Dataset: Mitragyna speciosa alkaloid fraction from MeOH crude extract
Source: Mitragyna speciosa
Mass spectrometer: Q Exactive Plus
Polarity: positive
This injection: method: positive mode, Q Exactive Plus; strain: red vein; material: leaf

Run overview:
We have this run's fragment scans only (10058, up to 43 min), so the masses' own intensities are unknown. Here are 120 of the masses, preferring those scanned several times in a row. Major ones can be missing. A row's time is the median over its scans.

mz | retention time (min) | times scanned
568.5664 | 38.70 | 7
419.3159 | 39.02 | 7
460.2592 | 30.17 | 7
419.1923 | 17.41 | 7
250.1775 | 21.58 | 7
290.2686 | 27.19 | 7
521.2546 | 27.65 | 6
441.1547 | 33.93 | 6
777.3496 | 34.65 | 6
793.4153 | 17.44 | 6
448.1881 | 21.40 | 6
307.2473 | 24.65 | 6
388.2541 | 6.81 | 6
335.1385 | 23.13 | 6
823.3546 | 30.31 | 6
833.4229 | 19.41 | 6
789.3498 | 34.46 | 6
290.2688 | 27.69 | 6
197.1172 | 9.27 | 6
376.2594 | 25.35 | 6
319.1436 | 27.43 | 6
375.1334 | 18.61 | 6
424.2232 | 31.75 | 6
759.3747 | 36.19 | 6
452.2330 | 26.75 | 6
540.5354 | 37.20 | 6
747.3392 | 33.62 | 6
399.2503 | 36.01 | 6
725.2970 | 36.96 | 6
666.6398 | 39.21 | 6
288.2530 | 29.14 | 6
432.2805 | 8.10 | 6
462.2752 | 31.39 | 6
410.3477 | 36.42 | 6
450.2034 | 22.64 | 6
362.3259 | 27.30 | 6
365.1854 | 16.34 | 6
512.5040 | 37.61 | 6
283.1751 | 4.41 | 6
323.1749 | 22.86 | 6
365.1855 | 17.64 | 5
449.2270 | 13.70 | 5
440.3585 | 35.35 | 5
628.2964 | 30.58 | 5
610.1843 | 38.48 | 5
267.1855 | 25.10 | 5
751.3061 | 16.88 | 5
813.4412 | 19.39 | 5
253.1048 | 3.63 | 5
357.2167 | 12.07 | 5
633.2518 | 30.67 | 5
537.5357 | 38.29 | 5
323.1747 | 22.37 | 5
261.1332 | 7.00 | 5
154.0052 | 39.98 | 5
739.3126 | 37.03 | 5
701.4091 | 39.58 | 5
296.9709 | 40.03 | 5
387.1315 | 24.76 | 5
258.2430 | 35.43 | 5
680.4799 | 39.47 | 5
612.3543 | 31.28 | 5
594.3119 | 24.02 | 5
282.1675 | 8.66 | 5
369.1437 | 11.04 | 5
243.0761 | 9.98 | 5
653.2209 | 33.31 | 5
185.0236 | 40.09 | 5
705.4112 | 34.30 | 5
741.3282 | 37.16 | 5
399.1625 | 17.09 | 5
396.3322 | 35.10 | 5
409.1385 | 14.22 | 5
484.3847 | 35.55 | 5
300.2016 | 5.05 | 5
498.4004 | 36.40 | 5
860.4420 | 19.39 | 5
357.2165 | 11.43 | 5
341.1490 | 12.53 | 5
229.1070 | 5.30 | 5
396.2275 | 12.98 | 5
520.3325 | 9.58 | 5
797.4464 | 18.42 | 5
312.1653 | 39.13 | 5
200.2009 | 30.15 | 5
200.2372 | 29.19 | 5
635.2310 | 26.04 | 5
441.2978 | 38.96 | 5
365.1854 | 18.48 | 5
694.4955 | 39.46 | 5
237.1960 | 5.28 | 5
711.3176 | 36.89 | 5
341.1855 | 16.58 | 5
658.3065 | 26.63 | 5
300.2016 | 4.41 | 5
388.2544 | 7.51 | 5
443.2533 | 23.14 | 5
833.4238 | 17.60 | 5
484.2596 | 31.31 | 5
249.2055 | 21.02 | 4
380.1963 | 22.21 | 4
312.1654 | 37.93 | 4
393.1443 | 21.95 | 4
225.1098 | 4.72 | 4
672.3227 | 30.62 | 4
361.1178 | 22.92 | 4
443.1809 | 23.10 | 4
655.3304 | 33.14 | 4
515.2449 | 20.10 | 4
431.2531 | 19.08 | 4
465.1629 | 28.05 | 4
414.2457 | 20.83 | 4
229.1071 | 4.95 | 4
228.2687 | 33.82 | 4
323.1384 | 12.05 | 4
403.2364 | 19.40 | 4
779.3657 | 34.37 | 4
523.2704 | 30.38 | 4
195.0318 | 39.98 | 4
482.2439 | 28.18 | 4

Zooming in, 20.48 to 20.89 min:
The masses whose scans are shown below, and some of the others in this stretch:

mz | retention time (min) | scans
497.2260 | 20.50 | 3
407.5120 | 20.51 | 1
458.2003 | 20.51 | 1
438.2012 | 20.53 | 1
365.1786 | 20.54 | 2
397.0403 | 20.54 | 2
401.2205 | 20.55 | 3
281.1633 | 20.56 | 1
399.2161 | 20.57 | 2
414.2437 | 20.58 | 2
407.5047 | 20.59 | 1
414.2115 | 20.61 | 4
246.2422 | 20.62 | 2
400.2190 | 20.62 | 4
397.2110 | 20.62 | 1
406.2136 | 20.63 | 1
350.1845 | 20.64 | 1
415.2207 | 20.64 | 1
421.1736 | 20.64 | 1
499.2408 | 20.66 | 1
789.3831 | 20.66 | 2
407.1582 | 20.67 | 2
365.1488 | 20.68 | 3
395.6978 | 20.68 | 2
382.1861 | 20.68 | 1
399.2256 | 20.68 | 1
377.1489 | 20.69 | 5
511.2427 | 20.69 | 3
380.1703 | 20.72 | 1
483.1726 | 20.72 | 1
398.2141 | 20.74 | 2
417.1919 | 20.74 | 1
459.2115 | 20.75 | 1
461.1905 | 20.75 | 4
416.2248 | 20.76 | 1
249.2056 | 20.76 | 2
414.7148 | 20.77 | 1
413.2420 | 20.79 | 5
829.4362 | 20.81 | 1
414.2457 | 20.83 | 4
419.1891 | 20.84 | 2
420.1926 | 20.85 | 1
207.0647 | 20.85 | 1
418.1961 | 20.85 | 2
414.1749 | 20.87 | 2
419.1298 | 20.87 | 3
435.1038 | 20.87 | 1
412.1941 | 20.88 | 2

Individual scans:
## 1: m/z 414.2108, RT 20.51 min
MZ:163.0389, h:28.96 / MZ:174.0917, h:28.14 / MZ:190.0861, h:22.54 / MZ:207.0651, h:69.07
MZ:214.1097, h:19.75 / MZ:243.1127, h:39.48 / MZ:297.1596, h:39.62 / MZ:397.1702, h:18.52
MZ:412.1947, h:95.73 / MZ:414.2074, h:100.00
Best ion formula, uncertain: C23H29N2O5+. The selected precursor is its M+1 isotope peak.

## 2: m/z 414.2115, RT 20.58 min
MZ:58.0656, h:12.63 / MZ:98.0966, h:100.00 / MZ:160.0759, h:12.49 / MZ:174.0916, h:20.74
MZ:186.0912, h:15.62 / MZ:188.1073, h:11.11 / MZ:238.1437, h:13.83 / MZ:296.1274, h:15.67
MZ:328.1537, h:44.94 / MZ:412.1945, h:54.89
Low-mass fragments fit 98.0966 C6H12N+, 58.0656 C3H8N+. Ranked ion formulas (unconfirmed): C20H32NO8+ 0.59. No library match.

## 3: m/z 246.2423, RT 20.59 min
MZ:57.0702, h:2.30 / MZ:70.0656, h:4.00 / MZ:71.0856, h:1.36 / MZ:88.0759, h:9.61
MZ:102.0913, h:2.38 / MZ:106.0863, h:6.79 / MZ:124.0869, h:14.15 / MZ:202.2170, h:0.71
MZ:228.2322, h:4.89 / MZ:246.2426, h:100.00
Losses from the precursor: H2O to 228.2322. Fragment formulas: 228.2322 C14H30NO+, 57.0702 C4H9+. The ion is C14H32NO2+. Likely class: Fatty Acyls.

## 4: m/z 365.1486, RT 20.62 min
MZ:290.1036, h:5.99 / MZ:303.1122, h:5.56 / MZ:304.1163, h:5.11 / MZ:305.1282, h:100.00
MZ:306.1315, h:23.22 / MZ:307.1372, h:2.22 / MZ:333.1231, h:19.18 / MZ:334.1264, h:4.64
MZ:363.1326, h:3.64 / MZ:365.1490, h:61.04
Likely formula C21H20N2O4 ([M+H]+, ion C21H21N2O4+).
Structure candidates for C21H20N2O4 [M+H]+, most likely first: CCC(O)(C(=O)OC)c1cc2n(c(=O)c1C)Cc1cc3ccccc3nc1-2: 10% | CCC1(O)c2cc3n(c(=O)c2COC1OC)Cc1cc2ccccc2nc1-3: 5% | something else: 85%

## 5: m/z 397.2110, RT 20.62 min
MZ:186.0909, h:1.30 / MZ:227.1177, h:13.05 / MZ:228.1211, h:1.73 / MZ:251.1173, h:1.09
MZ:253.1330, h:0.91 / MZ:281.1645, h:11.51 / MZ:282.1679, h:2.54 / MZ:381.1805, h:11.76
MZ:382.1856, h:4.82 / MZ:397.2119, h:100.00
Likely formula C23H28N2O4 ([M+H]+, ion C23H29N2O4+).
Structure candidates for C23H28N2O4 [M+H]+, most likely first: CCC1CN2CCc3c([nH]c4cccc(OC)c34)C2=CC1C(=COC)C(=O)OC: 35% | something else: 65%

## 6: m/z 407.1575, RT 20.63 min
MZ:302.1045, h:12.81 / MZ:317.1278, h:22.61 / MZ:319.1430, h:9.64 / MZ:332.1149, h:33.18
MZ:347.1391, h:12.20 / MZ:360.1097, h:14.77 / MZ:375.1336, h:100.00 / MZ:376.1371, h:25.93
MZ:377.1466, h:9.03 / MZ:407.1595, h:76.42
Formula: undetermined. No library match.

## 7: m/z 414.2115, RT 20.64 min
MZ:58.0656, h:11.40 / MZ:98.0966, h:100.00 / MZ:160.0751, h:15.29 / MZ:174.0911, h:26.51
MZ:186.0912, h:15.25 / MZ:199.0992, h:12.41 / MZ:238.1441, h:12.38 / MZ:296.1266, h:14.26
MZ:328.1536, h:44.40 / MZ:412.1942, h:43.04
Low-mass fragments fit 98.0966 C6H12N+, 58.0656 C3H8N+. Formula: undetermined. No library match.

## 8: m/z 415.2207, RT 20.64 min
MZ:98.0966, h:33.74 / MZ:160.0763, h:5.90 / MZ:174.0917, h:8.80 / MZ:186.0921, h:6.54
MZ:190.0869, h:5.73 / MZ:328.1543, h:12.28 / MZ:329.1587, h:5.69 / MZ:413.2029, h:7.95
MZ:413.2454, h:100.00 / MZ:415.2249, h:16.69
Best ion formula, uncertain: C23H31N2O5+. This scan alone may not settle the call.

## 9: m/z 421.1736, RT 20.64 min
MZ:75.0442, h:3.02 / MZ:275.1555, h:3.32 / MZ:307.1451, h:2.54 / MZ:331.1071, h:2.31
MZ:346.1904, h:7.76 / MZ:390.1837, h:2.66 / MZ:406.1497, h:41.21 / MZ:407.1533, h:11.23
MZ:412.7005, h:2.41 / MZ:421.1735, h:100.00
Best ion formula, uncertain: C22H26N2NaO5+.

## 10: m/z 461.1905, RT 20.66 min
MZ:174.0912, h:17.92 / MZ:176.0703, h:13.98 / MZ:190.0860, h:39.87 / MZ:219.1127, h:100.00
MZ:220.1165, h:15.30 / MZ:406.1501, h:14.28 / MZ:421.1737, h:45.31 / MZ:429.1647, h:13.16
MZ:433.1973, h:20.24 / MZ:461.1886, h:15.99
Fragment formulas: 433.1973 C22H29N2O7+, 406.1501 C20H24NO8+, 219.1127 C12H15N2O2+, 190.0860 C11H12NO2+, 176.0703 C10H10NO2+, 174.0912 C11H12NO+. Likely formula C23H28N2O8 ([M+H]+, ion C23H29N2O8+).

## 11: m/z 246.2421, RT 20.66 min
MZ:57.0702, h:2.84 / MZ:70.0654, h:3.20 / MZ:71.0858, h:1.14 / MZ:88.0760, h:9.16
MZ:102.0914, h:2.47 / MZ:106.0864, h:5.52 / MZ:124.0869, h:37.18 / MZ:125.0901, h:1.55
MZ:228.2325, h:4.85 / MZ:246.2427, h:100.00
Losses from the precursor: H2O to 228.2325. Fragment formulas: 228.2325 C14H30NO+, 57.0702 C4H9+. The ion is C14H32NO2+.

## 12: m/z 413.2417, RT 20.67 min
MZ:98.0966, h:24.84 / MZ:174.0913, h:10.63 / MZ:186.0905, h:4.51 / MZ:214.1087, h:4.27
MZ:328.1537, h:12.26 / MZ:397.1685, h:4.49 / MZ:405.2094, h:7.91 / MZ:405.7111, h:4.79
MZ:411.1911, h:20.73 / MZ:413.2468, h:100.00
Low-mass fragments fit 98.0966 C6H12N+. Formula: undetermined. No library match.

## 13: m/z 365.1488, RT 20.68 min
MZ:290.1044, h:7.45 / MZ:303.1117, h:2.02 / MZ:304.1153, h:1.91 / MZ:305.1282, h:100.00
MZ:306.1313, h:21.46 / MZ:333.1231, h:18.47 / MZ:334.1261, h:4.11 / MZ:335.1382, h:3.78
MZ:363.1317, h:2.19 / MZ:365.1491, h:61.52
Likely formula C21H20N2O4 ([M+H]+, ion C21H21N2O4+).
Structure candidates for C21H20N2O4 [M+H]+, most likely first: CCC(O)(C(=O)OC)c1cc2n(c(=O)c1C)Cc1cc3ccccc3nc1-2: 10% | CCC1(O)c2cc3n(c(=O)c2COC1OC)Cc1cc2ccccc2nc1-3: 5% | something else: 85%

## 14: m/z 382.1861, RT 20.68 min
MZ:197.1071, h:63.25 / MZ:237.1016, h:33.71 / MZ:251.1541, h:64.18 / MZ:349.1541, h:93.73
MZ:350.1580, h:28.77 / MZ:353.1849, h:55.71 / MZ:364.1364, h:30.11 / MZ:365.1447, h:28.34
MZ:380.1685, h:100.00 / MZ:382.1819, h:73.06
Formula: undetermined. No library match.

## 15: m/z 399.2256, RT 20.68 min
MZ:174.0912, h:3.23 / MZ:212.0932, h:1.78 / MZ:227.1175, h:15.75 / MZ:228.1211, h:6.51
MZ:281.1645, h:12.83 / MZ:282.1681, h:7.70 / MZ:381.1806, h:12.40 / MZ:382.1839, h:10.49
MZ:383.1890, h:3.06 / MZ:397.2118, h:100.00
Formula: undetermined. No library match.

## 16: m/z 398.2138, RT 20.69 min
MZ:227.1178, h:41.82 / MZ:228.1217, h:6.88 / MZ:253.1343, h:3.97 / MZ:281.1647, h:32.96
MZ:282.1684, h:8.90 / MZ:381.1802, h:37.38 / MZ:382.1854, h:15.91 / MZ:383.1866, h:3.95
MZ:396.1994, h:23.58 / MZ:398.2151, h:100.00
Best ion formula, uncertain: C23H29N2O4+. The selected precursor is its M+1 isotope peak.

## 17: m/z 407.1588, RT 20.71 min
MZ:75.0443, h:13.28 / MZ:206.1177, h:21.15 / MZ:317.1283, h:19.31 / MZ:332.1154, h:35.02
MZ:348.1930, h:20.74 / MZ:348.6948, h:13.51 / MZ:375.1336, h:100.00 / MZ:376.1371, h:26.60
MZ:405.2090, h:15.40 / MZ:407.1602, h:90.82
Losses from the precursor: CH4O to 375.1336. Low-mass fragments fit 75.0443 C3H7O2+. Ranked ion formulas (unconfirmed): C23H23N2O5+ 0.42; C15H27N4O7S+ 0.08. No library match.

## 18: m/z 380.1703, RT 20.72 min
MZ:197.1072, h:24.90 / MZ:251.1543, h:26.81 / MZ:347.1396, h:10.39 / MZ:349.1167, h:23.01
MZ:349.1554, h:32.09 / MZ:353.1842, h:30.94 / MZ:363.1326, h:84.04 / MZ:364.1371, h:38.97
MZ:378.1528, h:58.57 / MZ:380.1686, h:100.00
Ranked ion formulas (unconfirmed): C19H26NO7+ 0.29. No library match.

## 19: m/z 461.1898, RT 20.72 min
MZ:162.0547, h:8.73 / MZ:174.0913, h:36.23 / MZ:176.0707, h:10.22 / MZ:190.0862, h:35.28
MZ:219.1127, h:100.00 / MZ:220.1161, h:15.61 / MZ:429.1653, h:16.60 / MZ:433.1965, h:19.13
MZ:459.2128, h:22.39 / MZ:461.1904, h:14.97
Likely formula C23H28N2O8 ([M+H]+, ion C23H29N2O8+).

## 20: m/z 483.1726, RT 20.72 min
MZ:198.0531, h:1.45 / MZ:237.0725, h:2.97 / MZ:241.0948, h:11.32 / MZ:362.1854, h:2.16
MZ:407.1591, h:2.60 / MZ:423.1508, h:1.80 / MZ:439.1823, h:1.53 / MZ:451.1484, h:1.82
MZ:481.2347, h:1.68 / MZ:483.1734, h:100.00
Appears at about the same time as scan 10, and the two masses fit one molecule, C23H28N2O8, as [M+H]+ there and [M+Na]+ here. The ion is then C23H28N2NaO8+.

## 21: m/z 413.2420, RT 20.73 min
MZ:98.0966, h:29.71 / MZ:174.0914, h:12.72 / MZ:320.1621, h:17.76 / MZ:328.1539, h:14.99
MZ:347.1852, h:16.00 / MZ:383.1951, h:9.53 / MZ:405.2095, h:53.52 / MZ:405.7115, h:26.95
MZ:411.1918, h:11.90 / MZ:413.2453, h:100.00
Low-mass fragments fit 98.0966 C6H12N+. Formula: undetermined. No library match.

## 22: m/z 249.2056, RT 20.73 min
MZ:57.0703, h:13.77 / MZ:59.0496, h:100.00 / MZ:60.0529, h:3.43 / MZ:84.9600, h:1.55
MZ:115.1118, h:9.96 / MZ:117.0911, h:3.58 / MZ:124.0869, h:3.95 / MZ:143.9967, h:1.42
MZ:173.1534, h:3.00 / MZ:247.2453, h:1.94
Likely formula C13H28O4 ([M+H]+, ion C13H29O4+). Likely class: Organooxygen compounds.
Structure candidates for C13H28O4 [M+H]+, most likely first: Tri(propylene glycol) butyl ether, CCCCOCC(C)OCC(C)OCC(C)O: 11% | 2-[2-(2-butoxypropoxy)propoxy]propan-1-ol, CCCCOC(C)COC(C)COC(C)CO: 4% | 3-[3-(3-butoxypropoxy)propoxy]propan-1-ol, CCCCOCCCOCCCOCCCO: 3% | something else: 82%

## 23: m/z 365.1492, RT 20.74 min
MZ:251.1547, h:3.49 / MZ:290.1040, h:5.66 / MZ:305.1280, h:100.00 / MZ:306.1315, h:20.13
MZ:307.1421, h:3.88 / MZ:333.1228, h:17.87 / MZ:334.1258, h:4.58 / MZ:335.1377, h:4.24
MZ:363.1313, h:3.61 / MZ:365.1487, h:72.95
Fragments: 333.1228 C20H17N2O3+, 305.1280 C19H17N2O2+. Likely formula C21H20N2O4 ([M+H]+, ion C21H21N2O4+).
Structure candidates for C21H20N2O4 [M+H]+, most likely first: CCC(O)(C(=O)OC)c1cc2n(c(=O)c1C)Cc1cc3ccccc3nc1-2: 10% | CCC1(O)c2cc3n(c(=O)c2COC1OC)Cc1cc2ccccc2nc1-3: 5% | something else: 85%

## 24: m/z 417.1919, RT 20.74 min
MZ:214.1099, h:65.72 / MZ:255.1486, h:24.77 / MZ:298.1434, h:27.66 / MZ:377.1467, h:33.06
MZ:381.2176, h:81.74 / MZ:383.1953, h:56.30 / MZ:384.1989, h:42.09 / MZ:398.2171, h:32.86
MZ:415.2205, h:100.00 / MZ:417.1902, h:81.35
Formula: undetermined. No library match.

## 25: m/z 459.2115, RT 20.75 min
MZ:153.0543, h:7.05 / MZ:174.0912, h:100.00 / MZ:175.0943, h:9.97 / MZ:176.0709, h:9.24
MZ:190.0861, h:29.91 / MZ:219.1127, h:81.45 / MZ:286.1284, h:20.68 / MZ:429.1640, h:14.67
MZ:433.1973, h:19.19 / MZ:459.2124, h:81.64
Ranked ion formulas (unconfirmed): C24H31N2O7+ 0.10. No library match.

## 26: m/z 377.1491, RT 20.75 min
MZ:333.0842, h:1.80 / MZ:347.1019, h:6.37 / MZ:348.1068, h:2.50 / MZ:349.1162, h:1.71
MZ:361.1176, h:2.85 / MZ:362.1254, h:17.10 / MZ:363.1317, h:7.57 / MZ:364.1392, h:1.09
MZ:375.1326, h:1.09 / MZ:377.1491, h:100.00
Ranked ion formulas (unconfirmed): C20H20F3N2O2+ 0.17. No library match.

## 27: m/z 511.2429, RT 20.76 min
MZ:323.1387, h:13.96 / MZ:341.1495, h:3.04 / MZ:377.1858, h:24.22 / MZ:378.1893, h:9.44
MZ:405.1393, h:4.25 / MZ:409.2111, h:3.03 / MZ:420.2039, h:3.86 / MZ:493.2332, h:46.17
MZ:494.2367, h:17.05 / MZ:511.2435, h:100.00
Losses from the precursor: H2O to 493.2332. Ranked ion formulas (unconfirmed): C26H36N2NaO7+ 0.23. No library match.

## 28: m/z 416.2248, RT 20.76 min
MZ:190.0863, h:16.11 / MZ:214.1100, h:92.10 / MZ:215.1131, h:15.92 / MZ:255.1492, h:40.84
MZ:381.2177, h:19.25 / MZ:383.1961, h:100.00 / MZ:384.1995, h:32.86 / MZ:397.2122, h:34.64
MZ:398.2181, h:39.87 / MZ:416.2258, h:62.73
Tentatively 7-Hydroxymitragynine, CCC1CN2CCC3(O)C(=Nc4cccc(OC)c43)C2CC1C(=COC)C(=O)OC or a related isomer (C23H30N2O5, [M+H]+). The selected precursor is its M+1 isotope peak.

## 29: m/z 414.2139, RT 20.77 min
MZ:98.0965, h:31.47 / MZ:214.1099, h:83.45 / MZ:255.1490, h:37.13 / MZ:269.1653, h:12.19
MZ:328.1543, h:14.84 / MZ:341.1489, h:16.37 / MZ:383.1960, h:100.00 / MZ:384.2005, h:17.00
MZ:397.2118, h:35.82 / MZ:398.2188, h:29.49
Low-mass fragments fit 98.0965 C6H12N+. Formula: undetermined. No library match.

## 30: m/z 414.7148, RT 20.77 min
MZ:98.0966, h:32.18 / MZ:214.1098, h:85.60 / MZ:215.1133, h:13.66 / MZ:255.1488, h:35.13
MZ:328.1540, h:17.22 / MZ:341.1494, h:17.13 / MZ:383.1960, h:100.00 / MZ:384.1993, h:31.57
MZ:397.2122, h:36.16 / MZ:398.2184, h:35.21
Low-mass fragments fit 98.0966 C6H12N+. Formula: undetermined. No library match.

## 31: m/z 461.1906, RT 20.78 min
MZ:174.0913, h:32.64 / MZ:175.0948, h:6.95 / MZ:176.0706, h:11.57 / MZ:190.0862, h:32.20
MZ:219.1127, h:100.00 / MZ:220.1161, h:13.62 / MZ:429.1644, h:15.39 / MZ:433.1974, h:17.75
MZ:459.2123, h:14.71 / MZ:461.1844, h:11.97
Likely formula C23H28N2O8 ([M+H]+, ion C23H29N2O8+).

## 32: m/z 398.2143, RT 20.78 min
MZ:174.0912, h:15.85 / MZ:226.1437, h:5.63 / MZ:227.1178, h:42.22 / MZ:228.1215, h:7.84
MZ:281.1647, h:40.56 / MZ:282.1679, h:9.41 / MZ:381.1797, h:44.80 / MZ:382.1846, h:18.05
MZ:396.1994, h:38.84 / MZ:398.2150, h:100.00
Likely formula C23H28N2O4 ([M+H]+, ion C23H29N2O4+). The selected precursor is its M+1 isotope peak.

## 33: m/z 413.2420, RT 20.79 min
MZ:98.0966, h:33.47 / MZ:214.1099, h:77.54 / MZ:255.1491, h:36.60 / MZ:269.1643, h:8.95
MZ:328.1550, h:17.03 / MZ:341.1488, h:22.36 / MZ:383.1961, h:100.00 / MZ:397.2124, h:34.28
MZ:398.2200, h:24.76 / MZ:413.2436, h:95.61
Low-mass fragments fit 98.0966 C6H12N+. Ranked ion formulas (unconfirmed): C24H33N2O4+ 0.17. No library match.

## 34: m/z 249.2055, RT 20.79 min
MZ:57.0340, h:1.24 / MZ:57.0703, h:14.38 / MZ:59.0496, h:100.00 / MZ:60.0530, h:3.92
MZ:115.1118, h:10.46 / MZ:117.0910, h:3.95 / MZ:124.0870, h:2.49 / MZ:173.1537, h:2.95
Likely formula C13H28O4 ([M+H]+, ion C13H29O4+). Likely class: Organooxygen compounds.
Structure candidates for C13H28O4 [M+H]+, most likely first: Tri(propylene glycol) butyl ether, CCCCOCC(C)OCC(C)OCC(C)O: 11% | 2-[2-(2-butoxypropoxy)propoxy]propan-1-ol, CCCCOC(C)COC(C)COC(C)CO: 4% | 3-[3-(3-butoxypropoxy)propoxy]propan-1-ol, CCCCOCCCOCCCOCCCO: 3% | something else: 82%

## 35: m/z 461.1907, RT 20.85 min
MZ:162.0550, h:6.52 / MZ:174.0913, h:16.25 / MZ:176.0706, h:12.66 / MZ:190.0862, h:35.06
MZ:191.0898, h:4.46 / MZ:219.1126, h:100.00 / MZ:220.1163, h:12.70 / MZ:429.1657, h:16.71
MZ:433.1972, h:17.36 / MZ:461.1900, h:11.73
Likely formula C23H28N2O8 ([M+H]+, ion C23H29N2O8+).

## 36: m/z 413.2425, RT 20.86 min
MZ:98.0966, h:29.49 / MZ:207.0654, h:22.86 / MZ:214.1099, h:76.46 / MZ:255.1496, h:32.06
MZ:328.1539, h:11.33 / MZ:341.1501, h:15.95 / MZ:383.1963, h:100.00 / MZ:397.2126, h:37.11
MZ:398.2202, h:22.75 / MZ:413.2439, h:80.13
Low-mass fragments fit 98.0966 C6H12N+. Ranked ion formulas (unconfirmed): C24H33N2O4+ 0.30. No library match.

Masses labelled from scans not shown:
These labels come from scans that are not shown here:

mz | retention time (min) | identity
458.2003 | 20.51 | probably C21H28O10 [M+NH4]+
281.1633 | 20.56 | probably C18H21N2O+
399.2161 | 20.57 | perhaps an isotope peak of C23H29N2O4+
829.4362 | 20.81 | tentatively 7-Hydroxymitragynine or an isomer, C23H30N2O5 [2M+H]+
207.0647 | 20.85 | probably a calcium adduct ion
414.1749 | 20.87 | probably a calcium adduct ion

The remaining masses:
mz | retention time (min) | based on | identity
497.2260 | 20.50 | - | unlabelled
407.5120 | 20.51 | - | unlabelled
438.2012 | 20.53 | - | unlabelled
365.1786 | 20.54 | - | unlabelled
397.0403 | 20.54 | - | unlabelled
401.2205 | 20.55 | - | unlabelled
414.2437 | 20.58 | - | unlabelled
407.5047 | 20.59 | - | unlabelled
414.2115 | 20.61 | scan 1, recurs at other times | perhaps an isotope peak of C23H29N2O5+ (perhaps background, or a peak's tail)
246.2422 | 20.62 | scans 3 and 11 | C14H32NO2+
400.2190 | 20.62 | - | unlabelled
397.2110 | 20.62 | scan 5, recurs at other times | probably C23H28N2O4 [M+H]+ (perhaps background, or a peak's tail)
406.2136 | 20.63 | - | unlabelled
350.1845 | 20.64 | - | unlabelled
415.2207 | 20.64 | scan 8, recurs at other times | tentatively C23H31N2O5+ (perhaps background, or a peak's tail)
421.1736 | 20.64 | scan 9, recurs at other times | tentatively C22H26N2NaO5+ (perhaps background, or a peak's tail)
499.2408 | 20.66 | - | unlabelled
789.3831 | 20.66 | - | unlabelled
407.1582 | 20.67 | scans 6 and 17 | unlabelled
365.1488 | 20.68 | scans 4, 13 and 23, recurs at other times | probably C21H20N2O4 [M+H]+ (perhaps background, or a peak's tail)
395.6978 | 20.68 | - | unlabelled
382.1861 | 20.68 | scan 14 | unlabelled
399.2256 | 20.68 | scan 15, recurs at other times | unlabelled (perhaps background, or a peak's tail)
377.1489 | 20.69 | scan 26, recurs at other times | unlabelled (perhaps background, or a peak's tail)
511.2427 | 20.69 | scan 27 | unlabelled
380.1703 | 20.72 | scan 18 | unlabelled
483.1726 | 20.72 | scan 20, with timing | probably [M+Na]+ of the molecule that gives 461.1905 (C23H28N2O8)
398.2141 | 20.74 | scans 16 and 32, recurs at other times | perhaps an isotope peak of C23H29N2O4+ (perhaps background, or a peak's tail)
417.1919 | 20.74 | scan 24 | unlabelled
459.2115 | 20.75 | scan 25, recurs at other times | unlabelled (perhaps background, or a peak's tail)
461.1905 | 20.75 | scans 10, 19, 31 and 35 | probably C23H28N2O8 [M+H]+
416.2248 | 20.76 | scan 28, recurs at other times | perhaps an isotope peak of C23H31N2O5+ (perhaps background, or a peak's tail)
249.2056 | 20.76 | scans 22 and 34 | probably C13H28O4 [M+H]+
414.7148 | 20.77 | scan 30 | unlabelled
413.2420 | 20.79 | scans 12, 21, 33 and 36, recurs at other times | unlabelled (perhaps background, or a peak's tail)
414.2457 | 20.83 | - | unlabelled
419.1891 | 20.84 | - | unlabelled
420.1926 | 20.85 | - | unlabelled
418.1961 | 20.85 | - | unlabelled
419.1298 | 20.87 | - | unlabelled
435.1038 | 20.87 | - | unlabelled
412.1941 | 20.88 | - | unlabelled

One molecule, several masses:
- At 20.75 min, 2 masses probably come from one molecule, C23H28N2O8: 461.1905 [M+H]+ and 483.1726 [M+Na]+.